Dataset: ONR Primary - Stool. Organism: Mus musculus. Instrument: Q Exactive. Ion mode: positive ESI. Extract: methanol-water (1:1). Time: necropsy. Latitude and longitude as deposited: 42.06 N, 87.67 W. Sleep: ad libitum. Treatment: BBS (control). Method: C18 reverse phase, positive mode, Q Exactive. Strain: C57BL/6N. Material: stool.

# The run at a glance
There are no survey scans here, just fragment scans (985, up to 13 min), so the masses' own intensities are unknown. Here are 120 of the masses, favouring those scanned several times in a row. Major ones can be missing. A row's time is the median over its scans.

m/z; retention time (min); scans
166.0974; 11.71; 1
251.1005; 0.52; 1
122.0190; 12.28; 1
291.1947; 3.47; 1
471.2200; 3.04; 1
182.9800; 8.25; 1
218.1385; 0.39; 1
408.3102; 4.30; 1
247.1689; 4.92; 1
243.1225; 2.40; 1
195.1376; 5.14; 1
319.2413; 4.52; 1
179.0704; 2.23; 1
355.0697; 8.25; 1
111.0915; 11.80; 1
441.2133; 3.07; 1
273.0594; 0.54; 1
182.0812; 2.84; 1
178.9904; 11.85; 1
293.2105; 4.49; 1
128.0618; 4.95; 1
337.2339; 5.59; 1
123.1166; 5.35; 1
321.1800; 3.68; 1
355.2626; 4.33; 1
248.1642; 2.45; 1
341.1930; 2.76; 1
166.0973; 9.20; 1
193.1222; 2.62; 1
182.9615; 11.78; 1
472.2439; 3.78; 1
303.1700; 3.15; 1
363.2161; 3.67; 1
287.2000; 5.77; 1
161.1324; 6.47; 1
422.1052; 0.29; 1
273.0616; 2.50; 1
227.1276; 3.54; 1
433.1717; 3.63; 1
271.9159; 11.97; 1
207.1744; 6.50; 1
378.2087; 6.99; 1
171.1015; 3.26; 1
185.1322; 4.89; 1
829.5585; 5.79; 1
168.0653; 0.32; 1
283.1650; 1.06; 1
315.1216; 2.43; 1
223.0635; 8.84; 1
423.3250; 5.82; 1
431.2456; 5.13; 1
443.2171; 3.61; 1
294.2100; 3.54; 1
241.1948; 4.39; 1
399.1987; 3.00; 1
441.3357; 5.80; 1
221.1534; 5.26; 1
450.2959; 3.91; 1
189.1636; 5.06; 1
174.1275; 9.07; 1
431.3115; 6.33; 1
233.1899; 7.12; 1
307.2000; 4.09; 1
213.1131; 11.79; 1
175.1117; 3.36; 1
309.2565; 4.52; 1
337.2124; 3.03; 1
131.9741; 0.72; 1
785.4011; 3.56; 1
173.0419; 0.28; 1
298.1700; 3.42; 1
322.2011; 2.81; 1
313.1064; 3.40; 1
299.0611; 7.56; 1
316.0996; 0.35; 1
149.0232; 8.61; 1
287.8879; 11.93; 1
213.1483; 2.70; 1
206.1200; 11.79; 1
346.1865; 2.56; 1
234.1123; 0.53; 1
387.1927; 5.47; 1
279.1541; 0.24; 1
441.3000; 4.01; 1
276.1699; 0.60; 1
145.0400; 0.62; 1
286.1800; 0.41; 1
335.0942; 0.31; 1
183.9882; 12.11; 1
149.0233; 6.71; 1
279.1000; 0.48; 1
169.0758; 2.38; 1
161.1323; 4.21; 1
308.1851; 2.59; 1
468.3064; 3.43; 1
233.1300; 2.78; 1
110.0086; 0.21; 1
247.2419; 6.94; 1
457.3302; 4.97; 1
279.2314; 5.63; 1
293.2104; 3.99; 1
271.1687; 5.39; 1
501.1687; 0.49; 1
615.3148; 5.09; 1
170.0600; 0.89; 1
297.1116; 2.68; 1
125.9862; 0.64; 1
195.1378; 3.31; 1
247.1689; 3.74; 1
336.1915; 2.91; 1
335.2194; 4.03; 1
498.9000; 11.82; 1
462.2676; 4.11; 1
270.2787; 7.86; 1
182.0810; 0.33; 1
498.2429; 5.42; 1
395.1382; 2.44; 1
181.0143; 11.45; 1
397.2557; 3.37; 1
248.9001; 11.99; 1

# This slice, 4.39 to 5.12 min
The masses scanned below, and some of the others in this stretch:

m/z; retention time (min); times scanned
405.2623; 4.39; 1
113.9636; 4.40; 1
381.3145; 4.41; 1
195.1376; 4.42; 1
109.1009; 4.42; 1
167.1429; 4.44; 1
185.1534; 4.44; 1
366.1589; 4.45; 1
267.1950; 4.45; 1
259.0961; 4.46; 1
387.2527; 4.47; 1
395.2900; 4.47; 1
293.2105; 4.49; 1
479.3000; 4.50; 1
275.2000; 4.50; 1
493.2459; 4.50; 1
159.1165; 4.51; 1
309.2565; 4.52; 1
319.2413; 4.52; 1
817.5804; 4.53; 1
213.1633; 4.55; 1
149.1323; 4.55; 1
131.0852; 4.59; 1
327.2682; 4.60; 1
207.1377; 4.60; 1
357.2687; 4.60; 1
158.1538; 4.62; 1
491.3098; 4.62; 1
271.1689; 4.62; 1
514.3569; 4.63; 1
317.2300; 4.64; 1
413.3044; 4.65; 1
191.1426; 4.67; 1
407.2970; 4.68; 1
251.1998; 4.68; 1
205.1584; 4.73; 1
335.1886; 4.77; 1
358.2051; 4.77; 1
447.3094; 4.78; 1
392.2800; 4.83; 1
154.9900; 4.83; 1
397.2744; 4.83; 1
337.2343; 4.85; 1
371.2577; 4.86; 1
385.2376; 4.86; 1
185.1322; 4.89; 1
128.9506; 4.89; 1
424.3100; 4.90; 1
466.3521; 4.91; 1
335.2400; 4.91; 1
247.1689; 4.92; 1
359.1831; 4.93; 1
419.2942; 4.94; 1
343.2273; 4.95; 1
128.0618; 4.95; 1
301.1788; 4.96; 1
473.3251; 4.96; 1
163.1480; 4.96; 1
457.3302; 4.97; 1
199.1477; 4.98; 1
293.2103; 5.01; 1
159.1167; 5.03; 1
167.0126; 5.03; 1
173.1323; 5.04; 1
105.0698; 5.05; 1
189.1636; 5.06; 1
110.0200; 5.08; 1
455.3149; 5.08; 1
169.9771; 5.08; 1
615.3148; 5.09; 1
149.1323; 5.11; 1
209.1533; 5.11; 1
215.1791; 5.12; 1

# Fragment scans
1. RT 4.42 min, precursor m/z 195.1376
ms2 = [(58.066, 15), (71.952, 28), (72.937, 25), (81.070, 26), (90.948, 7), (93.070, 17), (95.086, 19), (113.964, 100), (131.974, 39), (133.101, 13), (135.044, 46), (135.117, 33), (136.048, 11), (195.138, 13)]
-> Ion C12H19O2+, likely [M+H]+ of C12H18O2; structure open. Some main peaks are unassigned, so the spectrum may be mixed.

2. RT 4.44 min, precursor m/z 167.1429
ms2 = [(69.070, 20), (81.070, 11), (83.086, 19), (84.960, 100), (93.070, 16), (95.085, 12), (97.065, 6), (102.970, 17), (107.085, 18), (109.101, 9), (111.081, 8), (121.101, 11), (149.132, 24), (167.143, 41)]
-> Composition C11H19O+; not identified further. (p = 1.00).
Assigned peaks:
- m/z 167.143 C11H19O+ (precursor)
- m/z 149.132 C11H17+ (loss of H2O)
- m/z 121.101 C9H13+ (loss of C2H6O)
- m/z 111.081 C7H11O+ (loss of C4H8)
- m/z 109.101 C8H13+ (loss of C3H6O)
- m/z 107.085 C8H11+ (loss of C3H8O)
- m/z 97.065 C6H9O+ (loss of C5H10)
- m/z 95.085 C7H11+ (loss of C4H8O)
- m/z 93.070 C7H9+ (loss of C4H10O)
- m/z 83.086 C6H11+ (loss of C5H8O)
- m/z 81.070 C6H9+ (loss of C5H10O)
- m/z 69.070 C5H9+ (loss of C6H10O)

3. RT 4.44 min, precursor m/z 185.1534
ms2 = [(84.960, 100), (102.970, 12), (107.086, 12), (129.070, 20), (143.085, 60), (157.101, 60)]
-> Composition C11H21O2+; not identified further. A better scan would help confirm this.

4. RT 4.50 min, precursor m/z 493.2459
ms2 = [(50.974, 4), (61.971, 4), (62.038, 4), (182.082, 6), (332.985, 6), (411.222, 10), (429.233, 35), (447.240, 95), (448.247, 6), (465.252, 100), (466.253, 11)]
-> Precursor loses CO to 465.252, CH2O2 to 447.240.

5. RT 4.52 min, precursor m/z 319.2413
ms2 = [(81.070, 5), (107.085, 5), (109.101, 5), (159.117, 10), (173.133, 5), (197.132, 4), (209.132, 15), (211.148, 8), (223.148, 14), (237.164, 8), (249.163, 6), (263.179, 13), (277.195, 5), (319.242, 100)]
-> Best ion formula, uncertain: C24H31+. (p = 0.77).
Assigned peaks:
- m/z 319.242 C24H31+ (precursor)
- m/z 277.195 C21H25+ (loss of C3H6)
- m/z 263.179 C20H23+ (loss of C4H8)
- m/z 249.163 C19H21+ (loss of C5H10)
- m/z 237.164 C18H21+ (loss of C6H10)
- m/z 223.148 C17H19+ (loss of C7H12)
- m/z 211.148 C16H19+
- m/z 209.132 C16H17+
- m/z 197.132 C15H17+
- m/z 173.133 C13H17+
- m/z 159.117 C12H15+
- m/z 109.101 C8H13+
- m/z 107.085 C8H11+
- m/z 81.070 C6H9+

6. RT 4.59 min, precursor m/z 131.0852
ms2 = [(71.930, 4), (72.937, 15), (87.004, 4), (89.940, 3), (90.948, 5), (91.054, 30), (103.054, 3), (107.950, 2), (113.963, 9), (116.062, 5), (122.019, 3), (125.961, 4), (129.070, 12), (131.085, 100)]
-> Composition C10H11+; not identified further.

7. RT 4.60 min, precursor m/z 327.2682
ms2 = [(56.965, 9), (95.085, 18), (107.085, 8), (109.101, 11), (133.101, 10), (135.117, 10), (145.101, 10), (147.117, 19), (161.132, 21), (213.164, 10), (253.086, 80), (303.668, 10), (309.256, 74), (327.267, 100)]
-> Best ion formula, uncertain: C23H35O+. (p = 0.78).
Candidates, with the chance of each:
- C#CC(C)C1CCC2C3CC=C4CC(O)CCC4(C)C3CCC12C as [M+H]+, p=0.10
- C=C1C=CCC23CCC4C(CCC5CC(O)CCC54C)C2CCC13 as [M+H]+, p=0.04
- C=C=CC(O)C1CCC2C3CCC4CC(O)CCC4(C)C3CCC12C as [M+H-H2O]+, p=0.03
- none of these, p=0.83
Assigned peaks:
- m/z 327.267 C23H35O+ (precursor)
- m/z 309.256 C23H33+ (loss of H2O)
- m/z 213.164 C16H21+
- m/z 161.132 C12H17+
- m/z 147.117 C11H15+
- m/z 145.101 C11H13+
- m/z 135.117 C10H15+
- m/z 133.101 C10H13+
- m/z 109.101 C8H13+
- m/z 107.085 C8H11+
- m/z 95.085 C7H11+

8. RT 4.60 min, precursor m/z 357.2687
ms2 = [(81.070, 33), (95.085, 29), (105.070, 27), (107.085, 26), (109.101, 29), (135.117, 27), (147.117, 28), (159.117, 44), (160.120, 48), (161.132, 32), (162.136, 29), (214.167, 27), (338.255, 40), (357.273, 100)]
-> Small ions: 147.117 C11H15+, 135.117 C10H15+, 109.101 C8H13+, 107.085 C8H11+, 105.070 C8H9+, 95.085 C7H11+, 81.070 C6H9+.

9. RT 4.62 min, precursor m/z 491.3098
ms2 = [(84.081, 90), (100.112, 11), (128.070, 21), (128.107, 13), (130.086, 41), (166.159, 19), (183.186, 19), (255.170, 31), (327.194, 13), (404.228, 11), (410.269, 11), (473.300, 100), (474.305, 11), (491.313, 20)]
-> Best ion formula, uncertain: C27H43N2O6+. (p = 0.77).
Assigned peaks:
- m/z 491.313 C27H43N2O6+ (precursor)
- m/z 473.300 C27H41N2O5+ (loss of H2O)
- m/z 410.269 C26H36NO3+
- m/z 404.228 C22H32N2O5+•
- m/z 327.194 C21H27O3+
- m/z 255.170 C13H23N2O3+
- m/z 183.186 C11H23N2+
- m/z 166.159 C11H20N+
- m/z 130.086 C6H12NO2+
- m/z 128.107 C7H14NO+
- m/z 128.070 C6H10NO2+
- m/z 100.112 C6H14N+
- m/z 84.081 C5H10N+

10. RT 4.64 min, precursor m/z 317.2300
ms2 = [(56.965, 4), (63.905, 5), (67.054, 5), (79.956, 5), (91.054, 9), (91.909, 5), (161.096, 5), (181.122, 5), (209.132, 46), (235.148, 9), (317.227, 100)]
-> Small ions: 91.054 C7H7+, 67.054 C5H7+. Often a marker: 91.054 (benzyl or tropylium); isomers are possible.

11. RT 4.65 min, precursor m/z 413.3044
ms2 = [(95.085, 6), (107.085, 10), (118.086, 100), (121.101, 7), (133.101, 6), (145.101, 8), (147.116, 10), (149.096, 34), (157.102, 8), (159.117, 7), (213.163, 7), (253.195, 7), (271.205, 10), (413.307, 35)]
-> Composition C27H41O3+; not identified further. A better scan would help confirm this.

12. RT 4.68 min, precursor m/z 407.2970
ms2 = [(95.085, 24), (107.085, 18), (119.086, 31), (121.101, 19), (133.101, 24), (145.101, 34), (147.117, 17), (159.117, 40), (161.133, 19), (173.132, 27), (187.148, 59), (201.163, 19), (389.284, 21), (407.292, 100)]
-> Small ions: 173.132 C13H17+, 161.133 C12H17+, 159.117 C12H15+, 147.117 C11H15+, 145.101 C11H13+, 133.101 C10H13+, 121.101 C9H13+, 119.086 C9H11+, 107.085 C8H11+, 95.085 C7H11+.

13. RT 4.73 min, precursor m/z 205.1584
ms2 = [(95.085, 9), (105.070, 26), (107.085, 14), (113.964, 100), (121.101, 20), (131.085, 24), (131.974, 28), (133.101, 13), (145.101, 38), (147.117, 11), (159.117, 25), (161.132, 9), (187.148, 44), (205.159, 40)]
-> Composition C14H21O+; not identified further. (p = 0.99).
Candidates for C14H20O [M+H]+, with the chance of each:
- 2-Benzylidene-1-heptanol, CCCCCC(=Cc1ccccc1)CO, p=0.12
- none of these, p=0.88
Assigned peaks:
- m/z 205.159 C14H21O+ (precursor)
- m/z 187.148 C14H19+ (loss of H2O)
- m/z 161.132 C12H17+ (loss of C2H4O)
- m/z 159.117 C12H15+ (loss of C2H6O)
- m/z 147.117 C11H15+ (loss of C3H6O)
- m/z 145.101 C11H13+ (loss of C3H8O)
- m/z 133.101 C10H13+ (loss of C4H8O)
- m/z 131.085 C10H11+ (loss of C4H10O)
- m/z 121.101 C9H13+ (loss of C5H8O)
- m/z 107.085 C8H11+ (loss of C6H10O)
- m/z 105.070 C8H9+
- m/z 95.085 C7H11+

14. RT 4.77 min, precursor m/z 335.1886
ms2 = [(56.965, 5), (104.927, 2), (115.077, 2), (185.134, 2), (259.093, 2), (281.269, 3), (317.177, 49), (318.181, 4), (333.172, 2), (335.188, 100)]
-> Best ion formula, uncertain: C19H28ClN2O+. A better scan would help confirm this. (p = 0.82).
Assigned peaks:
- m/z 335.188 C19H28ClN2O+ (precursor)
- m/z 317.177 C19H26ClN2+ (loss of H2O)

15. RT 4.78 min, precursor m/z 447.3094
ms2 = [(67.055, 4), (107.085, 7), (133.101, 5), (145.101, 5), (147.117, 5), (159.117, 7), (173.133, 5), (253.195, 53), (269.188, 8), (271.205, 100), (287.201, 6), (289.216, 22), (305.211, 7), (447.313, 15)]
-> Ion C27H43O5+, likely [M+H]+ of C27H42O5; structure open. (p = 0.85).
Assigned peaks:
- m/z 447.313 C27H43O5+ (precursor)
- m/z 305.211 C19H29O3+
- m/z 289.216 C19H29O2+
- m/z 287.201 C19H27O2+
- m/z 271.205 C19H27O+
- m/z 253.195 C19H25+
- m/z 173.133 C13H17+
- m/z 159.117 C12H15+
- m/z 147.117 C11H15+
- m/z 145.101 C11H13+
- m/z 133.101 C10H13+
- m/z 107.085 C8H11+
- m/z 67.055 C5H7+

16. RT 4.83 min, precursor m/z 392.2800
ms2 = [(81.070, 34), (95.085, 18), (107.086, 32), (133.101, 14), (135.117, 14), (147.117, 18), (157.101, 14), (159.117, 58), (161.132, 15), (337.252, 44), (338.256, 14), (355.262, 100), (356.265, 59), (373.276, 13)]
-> Composition C23H38NO4+; not identified further. (p = 0.96).
Assigned peaks:
- m/z 161.132 C12H17+
- m/z 159.117 C12H15+
- m/z 157.101 C12H13+
- m/z 147.117 C11H15+
- m/z 135.117 C10H15+
- m/z 133.101 C10H13+
- m/z 107.086 C8H11+
- m/z 95.085 C7H11+
- m/z 81.070 C6H9+

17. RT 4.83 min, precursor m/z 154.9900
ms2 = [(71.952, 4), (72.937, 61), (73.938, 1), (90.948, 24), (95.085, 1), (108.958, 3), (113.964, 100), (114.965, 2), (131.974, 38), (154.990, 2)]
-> Likely inorganic or metal-containing ion. (p = 0.80)

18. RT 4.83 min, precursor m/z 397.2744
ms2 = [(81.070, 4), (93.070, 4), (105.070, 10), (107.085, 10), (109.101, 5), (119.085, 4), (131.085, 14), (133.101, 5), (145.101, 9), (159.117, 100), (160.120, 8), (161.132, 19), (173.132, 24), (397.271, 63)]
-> Formula candidates: C26H37O3+, score 0.50. Under C26H37O3+: fragments: 173.132 C13H17+, 161.132 C12H17+, 159.117 C12H15+, 145.101 C11H13+, 133.101 C10H13+, 131.085 C10H11+, 119.085 C9H11+, 109.101 C8H13+, 107.085 C8H11+, 105.070 C8H9+, 93.070 C7H9+, 81.070 C6H9+.

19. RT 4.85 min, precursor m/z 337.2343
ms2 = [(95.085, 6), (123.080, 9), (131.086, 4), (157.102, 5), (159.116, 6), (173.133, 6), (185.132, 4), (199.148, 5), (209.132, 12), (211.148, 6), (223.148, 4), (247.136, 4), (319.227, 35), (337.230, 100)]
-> Small ions: 131.086 C10H11+, 123.080 C8H11O+, 95.085 C7H11+.

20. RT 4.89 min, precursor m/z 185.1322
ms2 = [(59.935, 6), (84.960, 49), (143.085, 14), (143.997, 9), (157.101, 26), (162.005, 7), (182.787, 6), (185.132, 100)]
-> Best ion formula, uncertain: C14H17+.

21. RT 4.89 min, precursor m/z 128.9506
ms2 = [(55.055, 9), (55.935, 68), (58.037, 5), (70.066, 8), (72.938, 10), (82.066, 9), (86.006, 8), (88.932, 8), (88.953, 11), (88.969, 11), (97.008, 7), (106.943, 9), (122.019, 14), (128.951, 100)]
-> Likely inorganic or metal-containing ion. (p = 0.80)

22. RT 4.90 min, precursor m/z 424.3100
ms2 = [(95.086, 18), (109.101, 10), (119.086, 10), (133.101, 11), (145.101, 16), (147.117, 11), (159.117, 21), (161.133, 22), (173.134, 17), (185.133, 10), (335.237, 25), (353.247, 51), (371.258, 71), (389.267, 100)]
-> Small ions: 161.133 C12H17+, 159.117 C12H15+, 147.117 C11H15+, 145.101 C11H13+, 133.101 C10H13+, 119.086 C9H11+, 109.101 C8H13+, 95.086 C7H11+.

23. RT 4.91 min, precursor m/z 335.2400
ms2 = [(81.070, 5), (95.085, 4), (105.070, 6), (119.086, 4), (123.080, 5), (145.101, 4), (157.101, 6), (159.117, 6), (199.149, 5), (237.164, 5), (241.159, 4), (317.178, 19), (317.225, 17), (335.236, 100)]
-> Small ions: 159.117 C12H15+, 145.101 C11H13+, 123.080 C8H11O+, 119.086 C9H11+, 105.070 C8H9+, 95.085 C7H11+, 81.070 C6H9+.

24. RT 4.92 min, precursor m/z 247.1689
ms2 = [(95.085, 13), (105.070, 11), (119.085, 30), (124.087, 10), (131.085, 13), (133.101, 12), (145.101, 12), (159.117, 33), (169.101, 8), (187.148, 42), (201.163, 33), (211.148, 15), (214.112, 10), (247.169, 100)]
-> Composition C16H23O2+; not identified further. A better scan would help confirm this. (p = 0.98).
Assigned peaks:
- m/z 247.169 C16H23O2+ (precursor)
- m/z 211.148 C16H19+ (loss of 2 H2O)
- m/z 201.163 C15H21+ (loss of CH2O2)
- m/z 187.148 C14H19+ (loss of C2H4O2)
- m/z 169.101 C13H13+
- m/z 159.117 C12H15+ (loss of C4H8O2)
- m/z 145.101 C11H13+
- m/z 133.101 C10H13+
- m/z 131.085 C10H11+
- m/z 119.085 C9H11+
- m/z 105.070 C8H9+
- m/z 95.085 C7H11+

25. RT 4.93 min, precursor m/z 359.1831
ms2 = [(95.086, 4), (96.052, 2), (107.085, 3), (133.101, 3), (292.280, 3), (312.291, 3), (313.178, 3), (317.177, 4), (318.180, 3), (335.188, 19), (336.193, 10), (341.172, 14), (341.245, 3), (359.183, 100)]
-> Best ion formula, uncertain: C19H28NaO5+.

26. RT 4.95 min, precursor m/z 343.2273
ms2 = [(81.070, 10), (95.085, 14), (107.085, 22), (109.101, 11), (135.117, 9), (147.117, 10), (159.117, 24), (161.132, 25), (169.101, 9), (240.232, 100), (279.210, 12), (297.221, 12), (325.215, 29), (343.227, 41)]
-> Best ion formula, uncertain: C22H31O3+. (p = 0.83).
Assigned peaks:
- m/z 343.227 C22H31O3+ (precursor)
- m/z 325.215 C22H29O2+ (loss of H2O)
- m/z 297.221 C21H29O+ (loss of CH2O2)
- m/z 279.210 C21H27+ (loss of CH2O2 + H2O)
- m/z 169.101 C13H13+
- m/z 161.132 C12H17+
- m/z 159.117 C12H15+
- m/z 147.117 C11H15+
- m/z 135.117 C10H15+
- m/z 109.101 C8H13+
- m/z 107.085 C8H11+
- m/z 95.085 C7H11+
- m/z 81.070 C6H9+

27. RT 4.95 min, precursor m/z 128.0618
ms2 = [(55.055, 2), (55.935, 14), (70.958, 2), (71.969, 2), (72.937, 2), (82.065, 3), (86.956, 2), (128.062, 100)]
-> Likely inorganic or metal-containing ion. A better scan would help confirm this. (p = 0.78)

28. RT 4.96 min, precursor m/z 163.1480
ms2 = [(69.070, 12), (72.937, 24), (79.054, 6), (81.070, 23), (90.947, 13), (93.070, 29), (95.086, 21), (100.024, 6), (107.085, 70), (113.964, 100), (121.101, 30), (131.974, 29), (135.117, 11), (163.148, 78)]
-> Composition C12H19+; not identified further. (p = 0.99).
Assigned peaks:
- m/z 163.148 C12H19+ (precursor)
- m/z 135.117 C10H15+ (loss of C2H4)
- m/z 121.101 C9H13+ (loss of C3H6)
- m/z 107.085 C8H11+ (loss of C4H8)
- m/z 95.086 C7H11+ (loss of C5H8)
- m/z 93.070 C7H9+ (loss of C5H10)
- m/z 81.070 C6H9+ (loss of C6H10)
- m/z 79.054 C6H7+ (loss of C6H12)
- m/z 69.070 C5H9+ (loss of C7H10)

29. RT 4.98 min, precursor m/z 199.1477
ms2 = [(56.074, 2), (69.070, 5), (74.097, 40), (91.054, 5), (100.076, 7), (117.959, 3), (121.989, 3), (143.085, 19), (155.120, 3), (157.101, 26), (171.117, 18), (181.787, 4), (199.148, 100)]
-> Composition C15H19+; not identified further. (p = 1.00).
Assigned peaks:
- m/z 199.148 C15H19+ (precursor)
- m/z 171.117 C13H15+ (loss of C2H4)
- m/z 157.101 C12H13+ (loss of C3H6)
- m/z 143.085 C11H11+ (loss of C4H8)
- m/z 91.054 C7H7+
- m/z 69.070 C5H9+

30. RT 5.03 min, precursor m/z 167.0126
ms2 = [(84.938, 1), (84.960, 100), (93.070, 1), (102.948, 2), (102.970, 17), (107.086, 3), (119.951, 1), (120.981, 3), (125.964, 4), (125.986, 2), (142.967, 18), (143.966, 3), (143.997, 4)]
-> Likely inorganic or metal-containing ion. (p = 0.80)

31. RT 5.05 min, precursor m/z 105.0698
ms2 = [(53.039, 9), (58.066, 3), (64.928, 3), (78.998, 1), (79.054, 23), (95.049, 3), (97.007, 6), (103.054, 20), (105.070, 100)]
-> Composition C8H9+; not identified further.

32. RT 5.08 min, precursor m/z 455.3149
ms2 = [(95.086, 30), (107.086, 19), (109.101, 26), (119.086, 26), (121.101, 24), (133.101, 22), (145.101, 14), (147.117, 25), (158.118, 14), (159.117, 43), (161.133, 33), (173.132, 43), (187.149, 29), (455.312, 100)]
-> Small ions: 173.132 C13H17+, 161.133 C12H17+, 159.117 C12H15+, 158.118 C8H16NO2+, 147.117 C11H15+, 145.101 C11H13+, 133.101 C10H13+, 121.101 C9H13+, 119.086 C9H11+, 109.101 C8H13+, 107.086 C8H11+, 95.086 C7H11+.

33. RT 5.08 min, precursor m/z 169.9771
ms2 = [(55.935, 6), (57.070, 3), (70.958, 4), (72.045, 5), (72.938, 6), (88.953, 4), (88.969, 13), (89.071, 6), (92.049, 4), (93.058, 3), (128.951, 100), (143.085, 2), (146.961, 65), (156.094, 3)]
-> Likely inorganic or metal-containing ion. (p = 0.80)

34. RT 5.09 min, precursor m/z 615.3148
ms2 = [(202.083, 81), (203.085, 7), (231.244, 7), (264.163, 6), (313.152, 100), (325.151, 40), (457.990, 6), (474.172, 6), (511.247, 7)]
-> [M+Na]+ of C33H44N4O6, probably Urobilinogen, CCC1=C(C)C(Cc2[nH]c(Cc3[nH]c(CC4NC(=O)C(C)=C4CC)c(C)c3CCC(=O)O)c(CCC(=O)O)c2C)NC1=O. (p = 0.72).
Candidates for C33H44N4O6 [M+Na]+, with the chance of each:
- Urobilinogen, CCC1=C(C)C(Cc2[nH]c(Cc3[nH]c(CC4NC(=O)C(C)=C4CC)c(C)c3CCC(=O)O)c(CCC(=O)O)c2C)NC1=O, p=0.72
- CCC1=C(C)C(Cc2[nH]c(Cc3[nH]c(CC4NC(=O)C(CC)=C4C)c(C)c3CCC(=O)O)c(CCC(=O)O)c2C)NC1=O, p=0.08
- none of these, p=0.20
Assigned peaks:
- m/z 202.083 C10H13NNaO2+

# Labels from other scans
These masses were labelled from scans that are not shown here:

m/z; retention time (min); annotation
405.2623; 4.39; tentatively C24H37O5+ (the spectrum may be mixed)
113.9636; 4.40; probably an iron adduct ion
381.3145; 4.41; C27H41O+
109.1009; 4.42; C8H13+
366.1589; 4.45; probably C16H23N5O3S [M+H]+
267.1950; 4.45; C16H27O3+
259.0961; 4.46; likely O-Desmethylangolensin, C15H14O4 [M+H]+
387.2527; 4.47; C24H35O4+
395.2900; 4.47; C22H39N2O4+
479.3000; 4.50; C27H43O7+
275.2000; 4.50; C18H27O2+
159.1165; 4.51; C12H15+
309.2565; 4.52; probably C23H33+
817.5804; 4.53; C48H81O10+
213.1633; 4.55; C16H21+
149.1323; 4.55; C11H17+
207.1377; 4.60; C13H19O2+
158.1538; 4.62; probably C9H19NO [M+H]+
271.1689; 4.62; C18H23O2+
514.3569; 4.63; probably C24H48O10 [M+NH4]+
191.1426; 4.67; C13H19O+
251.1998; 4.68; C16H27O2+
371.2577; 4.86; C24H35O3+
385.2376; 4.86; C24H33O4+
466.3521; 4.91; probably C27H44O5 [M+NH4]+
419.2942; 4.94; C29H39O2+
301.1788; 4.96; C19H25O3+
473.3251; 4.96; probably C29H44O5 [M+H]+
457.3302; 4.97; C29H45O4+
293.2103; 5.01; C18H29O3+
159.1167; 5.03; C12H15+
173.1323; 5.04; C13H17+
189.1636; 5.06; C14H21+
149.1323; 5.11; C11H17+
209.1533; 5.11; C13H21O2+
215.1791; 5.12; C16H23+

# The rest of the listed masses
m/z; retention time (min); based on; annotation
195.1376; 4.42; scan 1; probably C12H18O2 [M+H]+ (the spectrum may be mixed)
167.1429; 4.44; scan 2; C11H19O+
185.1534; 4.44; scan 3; probably C11H21O2+
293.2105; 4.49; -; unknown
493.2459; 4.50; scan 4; unknown
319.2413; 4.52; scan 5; tentatively C24H31+
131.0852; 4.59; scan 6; probably C10H11+
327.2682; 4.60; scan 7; tentatively C23H35O+
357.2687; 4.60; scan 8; unknown
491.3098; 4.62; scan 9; tentatively C27H43N2O6+
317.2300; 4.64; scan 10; unknown
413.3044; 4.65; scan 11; probably C27H41O3+
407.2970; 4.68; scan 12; unknown
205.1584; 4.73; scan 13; C14H21O+
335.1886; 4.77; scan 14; tentatively C19H28ClN2O+
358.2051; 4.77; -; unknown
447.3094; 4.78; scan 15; probably C27H42O5 [M+H]+
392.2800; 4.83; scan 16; C23H38NO4+
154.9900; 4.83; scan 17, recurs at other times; probably an inorganic or metal-containing ion (perhaps background, or a peak's tail)
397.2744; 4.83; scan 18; unknown
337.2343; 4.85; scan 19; unknown
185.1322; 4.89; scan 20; tentatively C14H17+
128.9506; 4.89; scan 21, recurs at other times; probably an inorganic or metal-containing ion (perhaps background, or a peak's tail)
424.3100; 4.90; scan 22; unknown
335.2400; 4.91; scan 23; unknown
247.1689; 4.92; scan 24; probably C16H23O2+
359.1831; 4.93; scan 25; tentatively C19H28NaO5+
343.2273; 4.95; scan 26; tentatively C22H31O3+
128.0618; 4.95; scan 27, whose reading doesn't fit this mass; unknown
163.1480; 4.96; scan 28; C12H19+
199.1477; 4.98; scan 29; C15H19+
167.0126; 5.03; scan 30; probably an inorganic or metal-containing ion
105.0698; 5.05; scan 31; probably C8H9+
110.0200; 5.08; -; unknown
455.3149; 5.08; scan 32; unknown
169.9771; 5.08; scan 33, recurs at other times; probably an inorganic or metal-containing ion (perhaps background, or a peak's tail)
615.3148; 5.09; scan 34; likely Urobilinogen, C33H44N4O6 [M+Na]+